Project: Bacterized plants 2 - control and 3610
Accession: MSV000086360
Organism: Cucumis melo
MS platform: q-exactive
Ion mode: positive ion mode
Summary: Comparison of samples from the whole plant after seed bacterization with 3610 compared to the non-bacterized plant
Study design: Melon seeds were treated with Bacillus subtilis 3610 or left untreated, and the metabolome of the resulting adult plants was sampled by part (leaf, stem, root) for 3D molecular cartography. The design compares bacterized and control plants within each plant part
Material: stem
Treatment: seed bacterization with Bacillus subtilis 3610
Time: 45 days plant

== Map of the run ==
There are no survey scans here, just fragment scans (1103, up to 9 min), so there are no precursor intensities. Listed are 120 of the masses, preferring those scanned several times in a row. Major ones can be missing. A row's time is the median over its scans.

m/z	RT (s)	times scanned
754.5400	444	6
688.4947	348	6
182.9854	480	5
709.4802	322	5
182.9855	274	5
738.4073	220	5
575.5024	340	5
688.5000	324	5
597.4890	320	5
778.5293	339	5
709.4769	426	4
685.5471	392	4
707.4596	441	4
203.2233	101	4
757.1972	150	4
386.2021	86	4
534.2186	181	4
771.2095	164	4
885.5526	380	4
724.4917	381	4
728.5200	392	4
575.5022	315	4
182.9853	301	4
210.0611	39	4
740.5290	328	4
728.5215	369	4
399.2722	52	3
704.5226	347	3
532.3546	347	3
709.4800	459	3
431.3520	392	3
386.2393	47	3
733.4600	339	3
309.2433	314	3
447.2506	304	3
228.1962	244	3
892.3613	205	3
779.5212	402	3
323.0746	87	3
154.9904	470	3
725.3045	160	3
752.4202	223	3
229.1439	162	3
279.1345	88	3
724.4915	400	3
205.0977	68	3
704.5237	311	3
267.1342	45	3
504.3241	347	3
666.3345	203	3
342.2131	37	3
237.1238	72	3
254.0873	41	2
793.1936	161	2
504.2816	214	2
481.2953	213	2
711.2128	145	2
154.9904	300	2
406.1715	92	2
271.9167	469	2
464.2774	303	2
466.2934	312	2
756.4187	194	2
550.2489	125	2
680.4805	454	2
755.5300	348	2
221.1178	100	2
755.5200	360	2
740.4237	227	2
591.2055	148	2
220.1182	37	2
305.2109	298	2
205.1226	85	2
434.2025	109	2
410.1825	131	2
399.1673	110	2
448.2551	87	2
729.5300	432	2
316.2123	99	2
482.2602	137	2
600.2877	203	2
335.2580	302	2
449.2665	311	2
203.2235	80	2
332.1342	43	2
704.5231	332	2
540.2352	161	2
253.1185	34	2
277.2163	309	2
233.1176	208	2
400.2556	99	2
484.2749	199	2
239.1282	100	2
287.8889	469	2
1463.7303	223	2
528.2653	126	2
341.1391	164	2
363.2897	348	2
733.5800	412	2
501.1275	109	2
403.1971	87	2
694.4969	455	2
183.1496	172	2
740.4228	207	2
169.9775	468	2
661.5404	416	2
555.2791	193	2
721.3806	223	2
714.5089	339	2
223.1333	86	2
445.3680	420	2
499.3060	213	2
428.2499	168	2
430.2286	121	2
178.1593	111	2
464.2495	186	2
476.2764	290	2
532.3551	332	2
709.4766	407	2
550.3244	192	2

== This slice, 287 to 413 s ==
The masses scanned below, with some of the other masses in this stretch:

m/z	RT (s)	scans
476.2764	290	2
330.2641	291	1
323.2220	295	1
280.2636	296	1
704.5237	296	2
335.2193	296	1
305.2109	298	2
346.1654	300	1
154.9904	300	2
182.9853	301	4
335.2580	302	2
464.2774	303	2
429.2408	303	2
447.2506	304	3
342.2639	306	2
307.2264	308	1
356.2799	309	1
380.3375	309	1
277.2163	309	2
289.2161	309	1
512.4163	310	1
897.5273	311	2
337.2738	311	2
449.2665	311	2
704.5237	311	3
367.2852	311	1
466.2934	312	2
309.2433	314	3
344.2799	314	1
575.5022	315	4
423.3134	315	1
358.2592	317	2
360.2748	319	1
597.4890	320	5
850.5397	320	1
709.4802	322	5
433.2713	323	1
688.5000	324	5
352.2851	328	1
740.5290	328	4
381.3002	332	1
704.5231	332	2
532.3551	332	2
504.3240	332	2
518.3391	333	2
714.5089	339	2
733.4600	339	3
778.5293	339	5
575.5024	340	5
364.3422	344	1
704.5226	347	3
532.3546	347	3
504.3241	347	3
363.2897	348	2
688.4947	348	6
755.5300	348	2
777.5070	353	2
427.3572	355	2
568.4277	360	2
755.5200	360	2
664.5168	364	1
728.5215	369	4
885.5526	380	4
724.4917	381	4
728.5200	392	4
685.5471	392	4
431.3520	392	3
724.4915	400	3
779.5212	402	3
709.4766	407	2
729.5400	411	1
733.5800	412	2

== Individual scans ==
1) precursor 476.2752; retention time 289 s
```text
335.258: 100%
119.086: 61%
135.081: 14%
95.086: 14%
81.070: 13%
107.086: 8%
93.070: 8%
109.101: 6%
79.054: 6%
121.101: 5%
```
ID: Ion formula C23H43NO7P+; adduct and structure open. (p = 1.00). Class: Glycerophospholipids.
Annotated peaks: 79.054: C6H7+; 81.070: C6H9+; 93.070: C7H9+; 95.086: C7H11+; 107.086: C8H11+; 109.101: C8H13+; 119.086: C9H11+; 121.101: C9H13+; 135.081: C9H11O+; 335.258: C21H35O3+

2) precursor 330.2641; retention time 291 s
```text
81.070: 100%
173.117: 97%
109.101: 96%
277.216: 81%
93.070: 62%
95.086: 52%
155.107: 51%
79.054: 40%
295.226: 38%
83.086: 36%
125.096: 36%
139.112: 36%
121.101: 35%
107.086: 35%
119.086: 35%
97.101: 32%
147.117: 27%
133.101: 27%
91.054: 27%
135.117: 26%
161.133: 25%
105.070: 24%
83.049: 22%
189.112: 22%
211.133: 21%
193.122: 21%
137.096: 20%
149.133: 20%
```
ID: Ion formula C18H36NO4+; adduct and structure open. (p = 1.00).
Annotated peaks: 79.054: C6H7+; 81.070: C6H9+; 83.049: C5H7O+; 83.086: C6H11+; 91.054: C7H7+; 93.070: C7H9+; 95.086: C7H11+; 97.101: C7H13+; 105.070: C8H9+; 107.086: C8H11+; 109.101: C8H13+; 119.086: C9H11+; 121.101: C9H13+; 125.096: C8H13O+; 133.101: C10H13+; 135.117: C10H15+; 137.096: C9H13O+; 139.112: C9H15O+; 147.117: C11H15+; 149.133: C11H17+; 155.107: C9H15O2+; 161.133: C12H17+; 173.117: C9H17O3+; 189.112: C9H17O4+; 277.216: C18H29O2+ loss of 2 H2O + NH3; 295.226: C18H31O3+ loss of H2O + NH3

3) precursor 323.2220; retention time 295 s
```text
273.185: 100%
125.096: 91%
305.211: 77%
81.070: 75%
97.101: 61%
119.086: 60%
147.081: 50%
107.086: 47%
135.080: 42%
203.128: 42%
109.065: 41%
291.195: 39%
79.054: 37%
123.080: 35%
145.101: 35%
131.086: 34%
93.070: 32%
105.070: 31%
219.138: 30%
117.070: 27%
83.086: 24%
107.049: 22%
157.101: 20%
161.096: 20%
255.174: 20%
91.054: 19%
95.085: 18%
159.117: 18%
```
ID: Ion formula C19H31O4+; adduct and structure open. (p = 1.00).
Annotated peaks: 79.054: C6H7+; 81.070: C6H9+; 83.086: C6H11+; 91.054: C7H7+; 93.070: C7H9+; 95.085: C7H11+; 97.101: C7H13+; 105.070: C8H9+; 107.049: C7H7O+; 107.086: C8H11+; 109.065: C7H9O+; 117.070: C9H9+; 119.086: C9H11+; 123.080: C8H11O+; 125.096: C8H13O+; 131.086: C10H11+; 135.080: C9H11O+; 145.101: C11H13+; 147.081: C10H11O+; 157.101: C12H13+; 159.117: C12H15+; 161.096: C11H13O+; 203.128: C10H19O4+; 219.138: C14H19O2+; 255.174: C18H23O+; 273.185: C18H25O2+; 291.195: C18H27O3+ loss of CH4O; 305.211: C19H29O3+ loss of H2O

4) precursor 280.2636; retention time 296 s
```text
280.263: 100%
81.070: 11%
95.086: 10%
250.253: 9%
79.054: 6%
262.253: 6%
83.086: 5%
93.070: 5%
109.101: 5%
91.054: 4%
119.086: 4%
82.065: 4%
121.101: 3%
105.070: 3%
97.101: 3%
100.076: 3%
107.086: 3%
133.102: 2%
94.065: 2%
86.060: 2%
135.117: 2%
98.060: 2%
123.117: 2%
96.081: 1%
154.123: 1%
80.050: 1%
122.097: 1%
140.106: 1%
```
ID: Ion formula C18H34NO+; adduct and structure open. (p = 0.98).
Annotated peaks: 79.054: C6H7+; 80.050: C5H6N+; 81.070: C6H9+; 82.065: C5H8N+; 83.086: C6H11+; 86.060: C4H8NO+; 91.054: C7H7+; 93.070: C7H9+; 94.065: C6H8N+; 95.086: C7H11+; 96.081: C6H10N+; 97.101: C7H13+; 98.060: C5H8NO+; 100.076: C5H10NO+; 105.070: C8H9+; 107.086: C8H11+; 109.101: C8H13+; 119.086: C9H11+; 121.101: C9H13+; 122.097: C8H12N+; 123.117: C9H15+; 133.102: C10H13+; 135.117: C10H15+; 140.106: C8H14NO+; 154.123: C9H16NO+; 250.253: C17H32N+ loss of CH2O; 262.253: C18H32N+ loss of H2O; 280.263: precursor

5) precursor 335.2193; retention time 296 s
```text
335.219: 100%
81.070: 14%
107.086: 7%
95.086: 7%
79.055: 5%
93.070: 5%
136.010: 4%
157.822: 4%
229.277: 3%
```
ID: Ion formula C18H32NaO4+; adduct and structure open. Another ion of the same compound would help confirm this. (p = 0.95).
Annotated peaks: 79.055: C6H7+; 81.070: C6H9+; 93.070: C7H9+; 95.086: C7H11+; 107.086: C8H11+; 335.219: precursor

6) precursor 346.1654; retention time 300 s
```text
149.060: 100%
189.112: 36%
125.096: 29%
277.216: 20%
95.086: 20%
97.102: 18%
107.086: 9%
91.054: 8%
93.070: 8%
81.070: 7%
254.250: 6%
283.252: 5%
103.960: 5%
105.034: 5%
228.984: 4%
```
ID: Ion formula C19H24NO5+; adduct and structure open. (p = 0.98).
Annotated peaks: 81.070: C6H9+; 91.054: C7H7+; 93.070: C7H9+; 95.086: C7H11+; 97.102: C7H13+; 105.034: C7H5O+; 107.086: C8H11+; 125.096: C8H13O+; 149.060: C9H9O2+; 189.112: C9H17O4+

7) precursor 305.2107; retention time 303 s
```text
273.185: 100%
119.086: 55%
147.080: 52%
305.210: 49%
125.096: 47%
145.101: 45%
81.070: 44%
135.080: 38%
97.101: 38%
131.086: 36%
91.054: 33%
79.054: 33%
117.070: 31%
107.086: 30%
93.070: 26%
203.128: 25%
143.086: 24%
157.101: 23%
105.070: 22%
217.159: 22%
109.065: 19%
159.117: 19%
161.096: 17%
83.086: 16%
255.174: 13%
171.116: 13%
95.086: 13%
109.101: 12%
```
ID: Ion formula C19H29O3+; adduct and structure open. (p = 1.00).
Annotated peaks: 79.054: C6H7+; 81.070: C6H9+; 83.086: C6H11+; 91.054: C7H7+; 93.070: C7H9+; 95.086: C7H11+; 97.101: C7H13+; 105.070: C8H9+; 107.086: C8H11+; 109.065: C7H9O+; 109.101: C8H13+; 117.070: C9H9+; 119.086: C9H11+; 125.096: C8H13O+; 131.086: C10H11+; 135.080: C9H11O+; 143.086: C11H11+; 145.101: C11H13+; 147.080: C10H11O+; 157.101: C12H13+; 159.117: C12H15+; 161.096: C11H13O+; 171.116: C13H15+; 217.159: C15H21O+ loss of C4H8O2; 255.174: C18H23O+; 273.185: C18H25O2+ loss of CH4O; 305.210: precursor

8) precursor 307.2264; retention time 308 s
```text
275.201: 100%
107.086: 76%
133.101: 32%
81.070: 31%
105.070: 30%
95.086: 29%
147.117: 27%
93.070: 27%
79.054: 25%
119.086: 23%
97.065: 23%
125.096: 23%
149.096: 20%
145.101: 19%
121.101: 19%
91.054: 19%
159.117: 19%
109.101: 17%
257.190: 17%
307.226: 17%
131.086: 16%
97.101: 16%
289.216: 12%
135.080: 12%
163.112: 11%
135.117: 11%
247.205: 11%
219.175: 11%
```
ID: Ion formula C19H31O3+; adduct and structure open. (p = 1.00).
Annotated peaks: 79.054: C6H7+; 81.070: C6H9+; 91.054: C7H7+; 93.070: C7H9+; 95.086: C7H11+; 97.065: C6H9O+; 97.101: C7H13+; 105.070: C8H9+; 107.086: C8H11+; 109.101: C8H13+; 119.086: C9H11+; 121.101: C9H13+; 125.096: C8H13O+; 131.086: C10H11+; 133.101: C10H13+; 135.080: C9H11O+; 135.117: C10H15+; 145.101: C11H13+; 147.117: C11H15+; 149.096: C10H13O+; 159.117: C12H15+; 163.112: C11H15O+; 219.175: C15H23O+ loss of C4H8O2; 247.205: C17H27O+ loss of C2H4O2; 257.190: C18H25O+; 275.201: C18H27O2+ loss of CH4O; 289.216: C19H29O2+ loss of H2O; 307.226: precursor

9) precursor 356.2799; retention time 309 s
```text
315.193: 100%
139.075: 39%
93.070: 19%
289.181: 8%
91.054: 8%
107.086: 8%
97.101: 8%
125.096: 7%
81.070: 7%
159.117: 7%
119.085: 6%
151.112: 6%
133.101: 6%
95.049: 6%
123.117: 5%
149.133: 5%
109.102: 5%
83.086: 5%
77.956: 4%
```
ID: Ion formula probably C20H38NO4+. Some main peaks are unassigned, so the spectrum may be mixed.

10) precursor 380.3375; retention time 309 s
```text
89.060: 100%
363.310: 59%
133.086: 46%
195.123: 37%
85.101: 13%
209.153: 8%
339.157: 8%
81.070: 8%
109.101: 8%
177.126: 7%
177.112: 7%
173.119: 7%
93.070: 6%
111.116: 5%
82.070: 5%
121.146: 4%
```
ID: Likely 3,6,9,12-Tetraoxatetracosan-1-ol, CCCCCCCCCCCCOCCOCCOCCOCCO or a close isomer (C20H42O5, [M+NH4]+). (p = 0.80). Class: Organooxygen compounds.
Annotated peaks: 81.070: C6H9+; 85.101: C6H13+; 93.070: C7H9+; 109.101: C8H13+; 111.116: C8H15+; 195.123: C8H19O5+; 209.153: C13H21O2+; 363.310: C20H43O5+ loss of NH3

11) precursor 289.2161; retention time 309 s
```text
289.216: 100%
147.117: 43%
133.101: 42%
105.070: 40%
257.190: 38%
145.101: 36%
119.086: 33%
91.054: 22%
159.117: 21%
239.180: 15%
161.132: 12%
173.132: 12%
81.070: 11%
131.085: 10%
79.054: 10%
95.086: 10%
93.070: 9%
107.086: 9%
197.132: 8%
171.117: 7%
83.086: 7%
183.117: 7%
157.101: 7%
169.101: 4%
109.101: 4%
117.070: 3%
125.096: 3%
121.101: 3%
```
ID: Ion formula C19H29O2+; adduct and structure open. (p = 1.00).
Annotated peaks: 79.054: C6H7+; 81.070: C6H9+; 83.086: C6H11+; 91.054: C7H7+; 93.070: C7H9+; 95.086: C7H11+; 105.070: C8H9+; 107.086: C8H11+; 109.101: C8H13+; 117.070: C9H9+; 119.086: C9H11+; 121.101: C9H13+; 125.096: C8H13O+; 131.085: C10H11+; 133.101: C10H13+; 145.101: C11H13+; 147.117: C11H15+; 157.101: C12H13+; 159.117: C12H15+; 161.132: C12H17+; 171.117: C13H15+; 173.132: C13H17+; 239.180: C18H23+; 257.190: C18H25O+ loss of CH4O; 289.216: precursor

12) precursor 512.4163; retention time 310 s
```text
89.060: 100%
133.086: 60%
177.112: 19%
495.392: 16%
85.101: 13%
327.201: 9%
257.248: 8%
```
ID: Likely Dodecylheptaglycol, CCCCCCCCCCCCOCCOCCOCCOCCOCCOCCOCCO or a close isomer (C26H54O8, [M+NH4]+). (p = 0.70). Class: Organooxygen compounds.
Annotated peaks: 85.101: C6H13+; 89.060: C4H9O2+; 133.086: C6H13O3+; 177.112: C8H17O4+; 257.248: C16H33O2+; 327.201: C14H31O8+

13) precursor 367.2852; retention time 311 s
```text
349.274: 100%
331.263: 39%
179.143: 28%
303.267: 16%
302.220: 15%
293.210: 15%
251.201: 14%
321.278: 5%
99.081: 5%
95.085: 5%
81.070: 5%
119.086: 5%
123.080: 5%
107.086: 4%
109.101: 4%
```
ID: Likely formula C22H38O4 ([M+H]+, ion C22H39O4+). (p = 0.90).
Annotated peaks: 81.070: C6H9+; 95.085: C7H11+; 99.081: C6H11O+; 107.086: C8H11+; 109.101: C8H13+; 119.086: C9H11+; 123.080: C8H11O+; 179.143: C12H19O+; 251.201: C16H27O2+; 293.210: C18H29O3+ loss of C4H10O; 321.278: C21H37O2+ loss of CH2O2; 331.263: C22H35O2+ loss of 2 H2O; 349.274: C22H37O3+ loss of H2O

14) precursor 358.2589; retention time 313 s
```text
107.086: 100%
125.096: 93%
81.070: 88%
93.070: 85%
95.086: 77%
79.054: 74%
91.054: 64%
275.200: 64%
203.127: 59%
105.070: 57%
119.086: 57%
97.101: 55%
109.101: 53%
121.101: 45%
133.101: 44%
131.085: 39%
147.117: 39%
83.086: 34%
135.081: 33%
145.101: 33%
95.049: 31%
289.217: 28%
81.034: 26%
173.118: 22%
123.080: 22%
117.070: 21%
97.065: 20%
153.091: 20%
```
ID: Ion formula C19H36NO5+; adduct and structure open. (p = 1.00).
Annotated peaks: 79.054: C6H7+; 81.034: C5H5O+; 81.070: C6H9+; 83.086: C6H11+; 91.054: C7H7+; 93.070: C7H9+; 95.049: C6H7O+; 95.086: C7H11+; 97.065: C6H9O+; 97.101: C7H13+; 105.070: C8H9+; 107.086: C8H11+; 109.101: C8H13+; 117.070: C9H9+; 119.086: C9H11+; 121.101: C9H13+; 123.080: C8H11O+; 125.096: C8H13O+; 131.085: C10H11+; 133.101: C10H13+; 135.081: C9H11O+; 145.101: C11H13+; 147.117: C11H15+; 153.091: C9H13O2+; 173.118: C9H17O3+; 203.127: C10H19O4+; 275.200: C18H27O2+

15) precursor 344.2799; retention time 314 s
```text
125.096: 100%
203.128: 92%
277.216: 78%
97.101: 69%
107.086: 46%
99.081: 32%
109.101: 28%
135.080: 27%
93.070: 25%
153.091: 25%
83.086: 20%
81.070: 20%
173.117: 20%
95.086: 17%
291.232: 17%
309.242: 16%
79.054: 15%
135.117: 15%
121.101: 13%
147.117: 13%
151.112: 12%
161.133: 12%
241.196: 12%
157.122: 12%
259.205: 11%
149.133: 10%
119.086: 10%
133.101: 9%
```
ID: Ion formula C19H38NO4+; adduct and structure open. (p = 0.97). Class: Fatty Acyls.
Annotated peaks: 79.054: C6H7+; 81.070: C6H9+; 83.086: C6H11+; 93.070: C7H9+; 95.086: C7H11+; 97.101: C7H13+; 99.081: C6H11O+; 107.086: C8H11+; 109.101: C8H13+; 119.086: C9H11+; 121.101: C9H13+; 125.096: C8H13O+; 133.101: C10H13+; 135.080: C9H11O+; 135.117: C10H15+; 147.117: C11H15+; 149.133: C11H17+; 151.112: C10H15O+; 153.091: C9H13O2+; 157.122: C9H17O2+; 161.133: C12H17+; 173.117: C9H17O3+; 203.128: C10H19O4+; 241.196: C18H25+; 259.205: C18H27O+; 277.216: C18H29O2+; 291.232: C19H31O2+ loss of 2 H2O + NH3; 309.242: C19H33O3+ loss of H2O + NH3

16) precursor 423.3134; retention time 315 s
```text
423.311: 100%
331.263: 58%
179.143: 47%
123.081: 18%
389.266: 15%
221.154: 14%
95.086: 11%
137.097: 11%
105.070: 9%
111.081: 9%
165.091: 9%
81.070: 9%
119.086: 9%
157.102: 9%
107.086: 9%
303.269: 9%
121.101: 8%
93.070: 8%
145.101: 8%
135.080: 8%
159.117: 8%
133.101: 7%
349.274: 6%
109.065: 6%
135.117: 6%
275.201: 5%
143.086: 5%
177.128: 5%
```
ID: Small ions: 159.117 C12H15+, 157.102 C12H13+, 145.101 C11H13+, 143.086 C11H11+, 137.097 C9H13O+, 135.117 C10H15+, 133.101 C10H13+, 123.081 C8H11O+, 121.101 C9H13+, 119.086 C9H11+, 111.081 C7H11O+, 109.065 C7H9O+, 107.086 C8H11+, 105.070 C8H9+, 95.086 C7H11+, 93.070 C7H9+, 81.070 C6H9+. Formula: undetermined. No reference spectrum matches.

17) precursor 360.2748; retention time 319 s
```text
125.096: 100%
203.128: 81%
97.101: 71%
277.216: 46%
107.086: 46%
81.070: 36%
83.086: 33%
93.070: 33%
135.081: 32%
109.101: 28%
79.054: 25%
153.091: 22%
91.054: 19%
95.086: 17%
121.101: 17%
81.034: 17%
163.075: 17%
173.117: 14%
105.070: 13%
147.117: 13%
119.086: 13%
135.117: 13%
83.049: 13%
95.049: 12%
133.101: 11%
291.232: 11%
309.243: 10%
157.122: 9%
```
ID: Ion formula C19H38NO5+; adduct and structure open. (p = 0.93).
Annotated peaks: 79.054: C6H7+; 81.034: C5H5O+; 81.070: C6H9+; 83.049: C5H7O+; 83.086: C6H11+; 91.054: C7H7+; 93.070: C7H9+; 95.049: C6H7O+; 95.086: C7H11+; 97.101: C7H13+; 105.070: C8H9+; 107.086: C8H11+; 109.101: C8H13+; 119.086: C9H11+; 121.101: C9H13+; 125.096: C8H13O+; 133.101: C10H13+; 135.081: C9H11O+; 135.117: C10H15+; 147.117: C11H15+; 153.091: C9H13O2+; 157.122: C9H17O2+; 163.075: C10H11O2+; 173.117: C9H17O3+; 203.128: C10H19O4+; 277.216: C18H29O2+

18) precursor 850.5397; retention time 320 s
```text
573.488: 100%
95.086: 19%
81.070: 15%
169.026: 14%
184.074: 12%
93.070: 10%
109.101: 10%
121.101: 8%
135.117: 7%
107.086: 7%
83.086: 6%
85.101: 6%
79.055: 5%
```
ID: Likely formula C43H77O13P ([M+NH4]+, ion C43H81NO13P+). (p = 0.97). Class: Glycerophospholipids.
Annotated peaks: 79.055: C6H7+; 81.070: C6H9+; 83.086: C6H11+; 85.101: C6H13+; 93.070: C7H9+; 95.086: C7H11+; 107.086: C8H11+; 109.101: C8H13+; 121.101: C9H13+; 135.117: C10H15+; 169.026: C4H10O5P+; 184.074: C5H15NO4P+; 573.488: C37H65O4+

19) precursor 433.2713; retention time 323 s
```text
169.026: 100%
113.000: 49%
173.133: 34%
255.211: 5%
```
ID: Ion formula C22H42O6P+; adduct and structure open. Another ion of the same compound would help confirm this. (p = 0.91).
Annotated peaks: 113.000: CH6O4P+; 169.026: C4H10O5P+; 173.133: C13H17+; 255.211: C19H27+

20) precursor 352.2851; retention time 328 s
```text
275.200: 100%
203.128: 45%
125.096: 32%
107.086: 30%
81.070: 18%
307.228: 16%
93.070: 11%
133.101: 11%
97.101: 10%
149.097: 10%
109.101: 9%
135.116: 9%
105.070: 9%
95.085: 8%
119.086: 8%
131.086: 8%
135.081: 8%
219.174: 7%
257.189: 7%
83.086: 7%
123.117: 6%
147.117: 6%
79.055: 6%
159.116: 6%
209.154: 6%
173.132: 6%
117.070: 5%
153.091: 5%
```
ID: Ion formula C21H38NO3+; adduct and structure open. (p = 1.00).
Annotated peaks: 79.055: C6H7+; 81.070: C6H9+; 83.086: C6H11+; 93.070: C7H9+; 95.085: C7H11+; 97.101: C7H13+; 105.070: C8H9+; 107.086: C8H11+; 109.101: C8H13+; 117.070: C9H9+; 119.086: C9H11+; 123.117: C9H15+; 125.096: C8H13O+; 131.086: C10H11+; 133.101: C10H13+; 135.081: C9H11O+; 135.116: C10H15+; 147.117: C11H15+; 149.097: C10H13O+; 153.091: C9H13O2+; 159.116: C12H15+; 173.132: C13H17+; 209.154: C13H21O2+; 219.174: C15H23O+; 257.189: C18H25O+; 275.200: C18H27O2+; 307.228: C19H31O3+ loss of C2H7N

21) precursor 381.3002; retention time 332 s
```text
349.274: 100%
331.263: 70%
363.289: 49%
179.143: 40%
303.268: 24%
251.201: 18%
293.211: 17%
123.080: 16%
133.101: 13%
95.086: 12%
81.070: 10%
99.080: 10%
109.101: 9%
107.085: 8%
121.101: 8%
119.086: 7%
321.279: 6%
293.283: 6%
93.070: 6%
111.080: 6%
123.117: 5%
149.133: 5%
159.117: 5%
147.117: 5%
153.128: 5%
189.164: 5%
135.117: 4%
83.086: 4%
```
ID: Ion formula C23H41O4+; adduct and structure open. (p = 0.99).
Annotated peaks: 81.070: C6H9+; 83.086: C6H11+; 93.070: C7H9+; 95.086: C7H11+; 99.080: C6H11O+; 107.085: C8H11+; 109.101: C8H13+; 111.080: C7H11O+; 119.086: C9H11+; 121.101: C9H13+; 123.080: C8H11O+; 123.117: C9H15+; 133.101: C10H13+; 135.117: C10H15+; 147.117: C11H15+; 149.133: C11H17+; 153.128: C10H17O+; 159.117: C12H15+; 179.143: C12H19O+; 189.164: C14H21+; 251.201: C16H27O2+; 293.211: C18H29O3+ loss of C5H12O; 293.283: C20H37O+ loss of C3H4O3; 303.268: C21H35O+ loss of C2H6O3; 321.279: C21H37O2+ loss of C2H4O2; 331.263: C22H35O2+; 349.274: C22H37O3+ loss of CH4O; 363.289: C23H39O3+ loss of H2O

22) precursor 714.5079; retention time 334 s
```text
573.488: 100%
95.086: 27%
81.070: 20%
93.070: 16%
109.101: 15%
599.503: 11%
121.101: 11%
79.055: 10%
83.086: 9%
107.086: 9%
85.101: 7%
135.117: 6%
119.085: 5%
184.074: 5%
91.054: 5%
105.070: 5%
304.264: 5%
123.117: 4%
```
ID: Ion formula C39H73NO8P+; adduct and structure open. (p = 1.00). Class: Glycerophospholipids.
Annotated peaks: 79.055: C6H7+; 81.070: C6H9+; 83.086: C6H11+; 85.101: C6H13+; 91.054: C7H7+; 93.070: C7H9+; 95.086: C7H11+; 105.070: C8H9+; 107.086: C8H11+; 109.101: C8H13+; 119.085: C9H11+; 121.101: C9H13+; 123.117: C9H15+; 135.117: C10H15+; 184.074: C5H15NO4P+; 304.264: C20H34NO+; 573.488: C37H65O4+

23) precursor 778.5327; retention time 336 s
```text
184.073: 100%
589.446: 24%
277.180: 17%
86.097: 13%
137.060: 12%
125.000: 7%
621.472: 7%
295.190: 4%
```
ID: Ion formula C42H78NNaO8P+; adduct and structure open. (p = 0.91). Class: Glycerophospholipids. A better scan would help confirm this.
Annotated peaks: 86.097: C5H12N+; 137.060: C8H9O2+; 277.180: C17H25O3+; 295.190: C17H27O4+

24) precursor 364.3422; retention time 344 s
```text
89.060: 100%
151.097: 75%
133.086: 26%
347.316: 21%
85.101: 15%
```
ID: [M+NH4]+ of C20H42O4; a weak lead is 2-[2-(2-tetradecoxyethoxy)ethoxy]ethanol, CCCCCCCCCCCCCCOCCOCCOCCO or something close to it. (p = 0.61). Class: Organooxygen compounds.
Annotated peaks: 85.101: C6H13+; 151.097: C6H15O4+; 347.316: C20H43O4+ loss of NH3

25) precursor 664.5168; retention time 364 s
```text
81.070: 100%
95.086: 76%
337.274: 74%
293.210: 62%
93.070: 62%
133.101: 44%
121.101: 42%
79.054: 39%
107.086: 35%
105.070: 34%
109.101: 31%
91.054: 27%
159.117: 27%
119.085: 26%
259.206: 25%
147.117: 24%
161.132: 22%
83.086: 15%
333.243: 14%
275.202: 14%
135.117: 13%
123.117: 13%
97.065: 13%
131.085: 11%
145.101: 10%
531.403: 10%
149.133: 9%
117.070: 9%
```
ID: Formula candidates: C39H70NO7+ 0.61. The first would be C39H69NO7 as [M+H]+. Under C39H70NO7+: peaks explained: 531.403 C33H55O5+, 337.274 C21H37O3+, 333.243 C21H33O3+, 293.210 C18H29O3+, 259.206 C18H27O+, 161.132 C12H17+, 159.117 C12H15+, 149.133 C11H17+, 147.117 C11H15+, 145.101 C11H13+, 135.117 C10H15+, 133.101 C10H13+, 131.085 C10H11+, 123.117 C9H15+, 121.101 C9H13+, 119.085 C9H11+, 117.070 C9H9+, 109.101 C8H13+, 107.086 C8H11+, 105.070 C8H9+, 97.065 C6H9O+, 95.086 C7H11+, 93.070 C7H9+, 91.054 C7H7+, 83.086 C6H11+, 81.070 C6H9+, 79.054 C6H7+. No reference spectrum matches. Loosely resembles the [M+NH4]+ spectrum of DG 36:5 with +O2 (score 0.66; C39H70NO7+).

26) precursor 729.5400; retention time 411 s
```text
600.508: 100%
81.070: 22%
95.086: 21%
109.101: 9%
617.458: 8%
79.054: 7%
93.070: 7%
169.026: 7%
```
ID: Small ions: 109.101 C8H13+, 95.086 C7H11+, 93.070 C7H9+, 81.070 C6H9+, 79.054 C6H7+. Formula: undetermined. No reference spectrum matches.

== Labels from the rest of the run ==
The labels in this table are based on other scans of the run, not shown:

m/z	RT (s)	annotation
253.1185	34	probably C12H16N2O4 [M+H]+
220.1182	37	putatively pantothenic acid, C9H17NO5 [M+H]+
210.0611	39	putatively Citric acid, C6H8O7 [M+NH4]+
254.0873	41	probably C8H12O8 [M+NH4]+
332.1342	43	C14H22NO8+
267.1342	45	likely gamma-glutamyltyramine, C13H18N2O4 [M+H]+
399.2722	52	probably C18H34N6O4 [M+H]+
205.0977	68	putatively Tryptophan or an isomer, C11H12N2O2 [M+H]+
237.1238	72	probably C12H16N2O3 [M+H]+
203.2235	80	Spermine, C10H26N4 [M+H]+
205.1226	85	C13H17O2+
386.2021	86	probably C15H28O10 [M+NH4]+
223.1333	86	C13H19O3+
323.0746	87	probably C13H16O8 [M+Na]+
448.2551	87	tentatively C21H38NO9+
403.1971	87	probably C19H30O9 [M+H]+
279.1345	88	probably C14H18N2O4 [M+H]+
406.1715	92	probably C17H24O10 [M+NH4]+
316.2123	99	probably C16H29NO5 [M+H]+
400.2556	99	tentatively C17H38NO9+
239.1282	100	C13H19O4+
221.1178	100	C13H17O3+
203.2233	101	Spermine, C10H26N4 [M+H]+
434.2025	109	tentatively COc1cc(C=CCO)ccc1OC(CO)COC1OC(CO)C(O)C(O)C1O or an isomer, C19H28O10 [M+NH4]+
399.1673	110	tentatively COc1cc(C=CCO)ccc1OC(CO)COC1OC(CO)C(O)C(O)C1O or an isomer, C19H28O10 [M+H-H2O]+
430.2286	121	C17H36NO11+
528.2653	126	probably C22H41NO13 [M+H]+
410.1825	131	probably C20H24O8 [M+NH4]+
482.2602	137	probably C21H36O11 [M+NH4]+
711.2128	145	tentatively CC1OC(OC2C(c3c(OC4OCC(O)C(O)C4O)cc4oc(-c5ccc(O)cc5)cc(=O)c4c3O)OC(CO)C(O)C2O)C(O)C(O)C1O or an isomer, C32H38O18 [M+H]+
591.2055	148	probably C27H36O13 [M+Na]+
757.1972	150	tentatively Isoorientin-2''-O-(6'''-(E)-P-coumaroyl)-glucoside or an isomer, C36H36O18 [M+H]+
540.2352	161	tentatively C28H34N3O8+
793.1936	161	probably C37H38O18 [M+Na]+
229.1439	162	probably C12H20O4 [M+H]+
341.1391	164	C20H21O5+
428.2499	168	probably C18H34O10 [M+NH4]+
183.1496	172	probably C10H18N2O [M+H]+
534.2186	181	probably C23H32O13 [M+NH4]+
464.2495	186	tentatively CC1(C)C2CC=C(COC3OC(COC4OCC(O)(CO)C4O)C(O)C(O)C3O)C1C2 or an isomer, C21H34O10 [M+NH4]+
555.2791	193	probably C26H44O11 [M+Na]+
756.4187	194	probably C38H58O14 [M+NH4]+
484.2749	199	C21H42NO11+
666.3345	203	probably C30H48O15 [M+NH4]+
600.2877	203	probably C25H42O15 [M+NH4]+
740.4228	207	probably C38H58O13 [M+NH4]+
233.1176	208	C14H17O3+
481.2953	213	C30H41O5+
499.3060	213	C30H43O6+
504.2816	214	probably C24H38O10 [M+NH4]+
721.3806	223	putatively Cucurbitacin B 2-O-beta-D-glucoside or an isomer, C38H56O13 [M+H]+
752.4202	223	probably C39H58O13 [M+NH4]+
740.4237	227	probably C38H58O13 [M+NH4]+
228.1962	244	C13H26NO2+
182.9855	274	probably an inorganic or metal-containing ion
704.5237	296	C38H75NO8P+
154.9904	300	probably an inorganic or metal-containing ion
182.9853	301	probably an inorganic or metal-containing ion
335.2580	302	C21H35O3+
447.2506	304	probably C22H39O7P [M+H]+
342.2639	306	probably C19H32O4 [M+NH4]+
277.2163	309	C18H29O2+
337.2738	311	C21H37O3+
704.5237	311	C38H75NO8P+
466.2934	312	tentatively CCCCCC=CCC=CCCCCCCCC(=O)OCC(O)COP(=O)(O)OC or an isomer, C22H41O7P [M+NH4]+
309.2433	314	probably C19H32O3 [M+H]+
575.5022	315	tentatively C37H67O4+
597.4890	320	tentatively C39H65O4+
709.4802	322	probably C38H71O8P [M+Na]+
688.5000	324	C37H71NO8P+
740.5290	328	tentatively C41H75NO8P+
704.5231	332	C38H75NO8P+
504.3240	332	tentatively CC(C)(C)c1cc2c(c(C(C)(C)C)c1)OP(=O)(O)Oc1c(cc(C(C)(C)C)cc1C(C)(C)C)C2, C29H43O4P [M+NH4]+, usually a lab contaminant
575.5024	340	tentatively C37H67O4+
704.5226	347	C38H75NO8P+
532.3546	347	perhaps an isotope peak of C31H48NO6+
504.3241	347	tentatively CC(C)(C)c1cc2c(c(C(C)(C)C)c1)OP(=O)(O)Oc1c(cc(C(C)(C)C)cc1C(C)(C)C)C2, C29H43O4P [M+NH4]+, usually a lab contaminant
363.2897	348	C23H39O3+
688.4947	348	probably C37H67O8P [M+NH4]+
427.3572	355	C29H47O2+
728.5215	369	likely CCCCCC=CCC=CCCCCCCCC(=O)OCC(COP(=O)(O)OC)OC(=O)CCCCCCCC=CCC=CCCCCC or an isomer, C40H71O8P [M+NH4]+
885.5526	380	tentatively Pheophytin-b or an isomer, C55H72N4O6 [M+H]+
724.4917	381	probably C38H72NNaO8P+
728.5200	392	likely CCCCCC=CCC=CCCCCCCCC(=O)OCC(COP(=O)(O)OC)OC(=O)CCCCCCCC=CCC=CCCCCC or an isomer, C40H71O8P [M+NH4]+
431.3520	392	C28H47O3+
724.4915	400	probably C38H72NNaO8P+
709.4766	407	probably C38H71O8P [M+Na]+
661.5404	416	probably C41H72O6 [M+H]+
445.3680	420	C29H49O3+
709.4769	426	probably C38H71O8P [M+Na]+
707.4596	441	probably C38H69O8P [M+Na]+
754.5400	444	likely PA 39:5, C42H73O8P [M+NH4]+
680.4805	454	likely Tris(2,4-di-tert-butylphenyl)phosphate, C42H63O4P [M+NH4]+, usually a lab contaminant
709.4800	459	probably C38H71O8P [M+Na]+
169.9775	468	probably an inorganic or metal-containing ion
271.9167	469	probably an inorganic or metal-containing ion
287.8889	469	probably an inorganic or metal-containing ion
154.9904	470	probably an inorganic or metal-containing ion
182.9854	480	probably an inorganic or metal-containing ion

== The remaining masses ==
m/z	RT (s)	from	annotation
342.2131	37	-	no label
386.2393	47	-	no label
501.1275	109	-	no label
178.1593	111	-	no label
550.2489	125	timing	probably [M+Na]+ of the molecule that gives 528.2653 (C22H41NO13)
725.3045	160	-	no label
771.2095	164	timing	probably [M+H]+ of the molecule that gives 793.1936 (C37H38O18)
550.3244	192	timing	probably [M+NH4]+ of the molecule that gives 555.2791 (C26H44O11)
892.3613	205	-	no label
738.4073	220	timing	probably [M+NH4]+ of the molecule that gives 721.3806 (putatively Cucurbitacin B 2-O-beta-D-glucoside or an isomer)
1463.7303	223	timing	probably [2M+Na]+ of the molecule that gives 721.3806 (putatively Cucurbitacin B 2-O-beta-D-glucoside or an isomer)
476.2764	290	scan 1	C23H43NO7P+
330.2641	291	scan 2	C18H36NO4+
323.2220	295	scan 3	C19H31O4+
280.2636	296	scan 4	C18H34NO+
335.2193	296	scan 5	probably C18H32NaO4+
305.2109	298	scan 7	C19H29O3+
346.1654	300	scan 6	C19H24NO5+
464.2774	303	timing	probably [M+NH4]+ of the molecule that gives 447.2506 (C22H39O7P)
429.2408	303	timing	probably [M+H-H2O]+ of the molecule that gives 447.2506 (C22H39O7P)
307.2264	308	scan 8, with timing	probably [M+H-H2O]+ of the molecule that gives 342.2639 (C19H32O4)
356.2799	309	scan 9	tentatively C20H38NO4+ (the spectrum may be mixed)
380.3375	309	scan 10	likely 3,6,9,12-Tetraoxatetracosan-1-ol or an isomer, C20H42O5 [M+NH4]+, usually a lab contaminant
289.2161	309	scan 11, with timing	probably [M+H-2H2O]+ of the molecule that gives 342.2639 (C19H32O4)
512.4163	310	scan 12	likely Dodecylheptaglycol or an isomer, C26H54O8 [M+NH4]+, usually a lab contaminant
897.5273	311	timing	probably [2M+H]+ of the molecule that gives 466.2934 (tentatively CCCCCC=CCC=CCCCCCCCC(=O)OCC(O)COP(=O)(O)OC or an isomer)
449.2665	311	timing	probably [M+H]+ of the molecule that gives 466.2934 (tentatively CCCCCC=CCC=CCCCCCCCC(=O)OCC(O)COP(=O)(O)OC or an isomer)
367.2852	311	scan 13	probably C22H38O4 [M+H]+
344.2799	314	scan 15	C19H38NO4+
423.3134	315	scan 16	no label
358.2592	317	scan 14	C19H36NO5+
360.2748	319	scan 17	C19H38NO5+
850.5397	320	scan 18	probably C43H77O13P [M+NH4]+
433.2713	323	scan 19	probably C22H42O6P+
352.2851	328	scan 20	C21H38NO3+
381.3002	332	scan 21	C23H41O4+
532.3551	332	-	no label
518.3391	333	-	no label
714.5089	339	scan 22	C39H73NO8P+
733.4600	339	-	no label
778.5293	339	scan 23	probably C42H78NNaO8P+
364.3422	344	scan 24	tentatively 2-[2-(2-tetradecoxyethoxy)ethoxy]ethanol or an isomer, C20H42O4 [M+NH4]+, usually a lab contaminant
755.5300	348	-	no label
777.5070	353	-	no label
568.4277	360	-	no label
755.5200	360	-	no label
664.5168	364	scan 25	no label
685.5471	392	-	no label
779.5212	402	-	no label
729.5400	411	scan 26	no label
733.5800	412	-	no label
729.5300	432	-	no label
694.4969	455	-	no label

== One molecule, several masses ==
- At 126 s, 2 masses probably come from one molecule, C22H41NO13: 528.2653 [M+H]+ and 550.2489 [M+Na]+.
- At 161 s, 2 masses probably come from one molecule, C37H38O18: 793.1936 [M+Na]+ and 771.2095 [M+H]+.
- At 193 s, 2 masses probably come from one molecule, C26H44O11: 555.2791 [M+Na]+ and 550.3244 [M+NH4]+.
- At 223 s, 3 masses probably come from one molecule, putatively Cucurbitacin B 2-O-beta-D-glucoside or an isomer (C38H56O13): 721.3806 [M+H]+, 738.4073 [M+NH4]+ and 1463.7303 [2M+Na]+.
- At 304 s, 3 masses probably come from one molecule, C22H39O7P: 447.2506 [M+H]+, 464.2774 [M+NH4]+ and 429.2408 [M+H-H2O]+.
- At 306 s, 3 masses probably come from one molecule, C19H32O4: 342.2639 [M+NH4]+, 307.2264 [M+H-H2O]+ and 289.2161 [M+H-2H2O]+.
- At 312 s, 3 masses probably come from one molecule, tentatively CCCCCC=CCC=CCCCCCCCC(=O)OCC(O)COP(=O)(O)OC or an isomer (C22H41O7P): 466.2934 [M+NH4]+, 449.2665 [M+H]+ and 897.5273 [2M+H]+.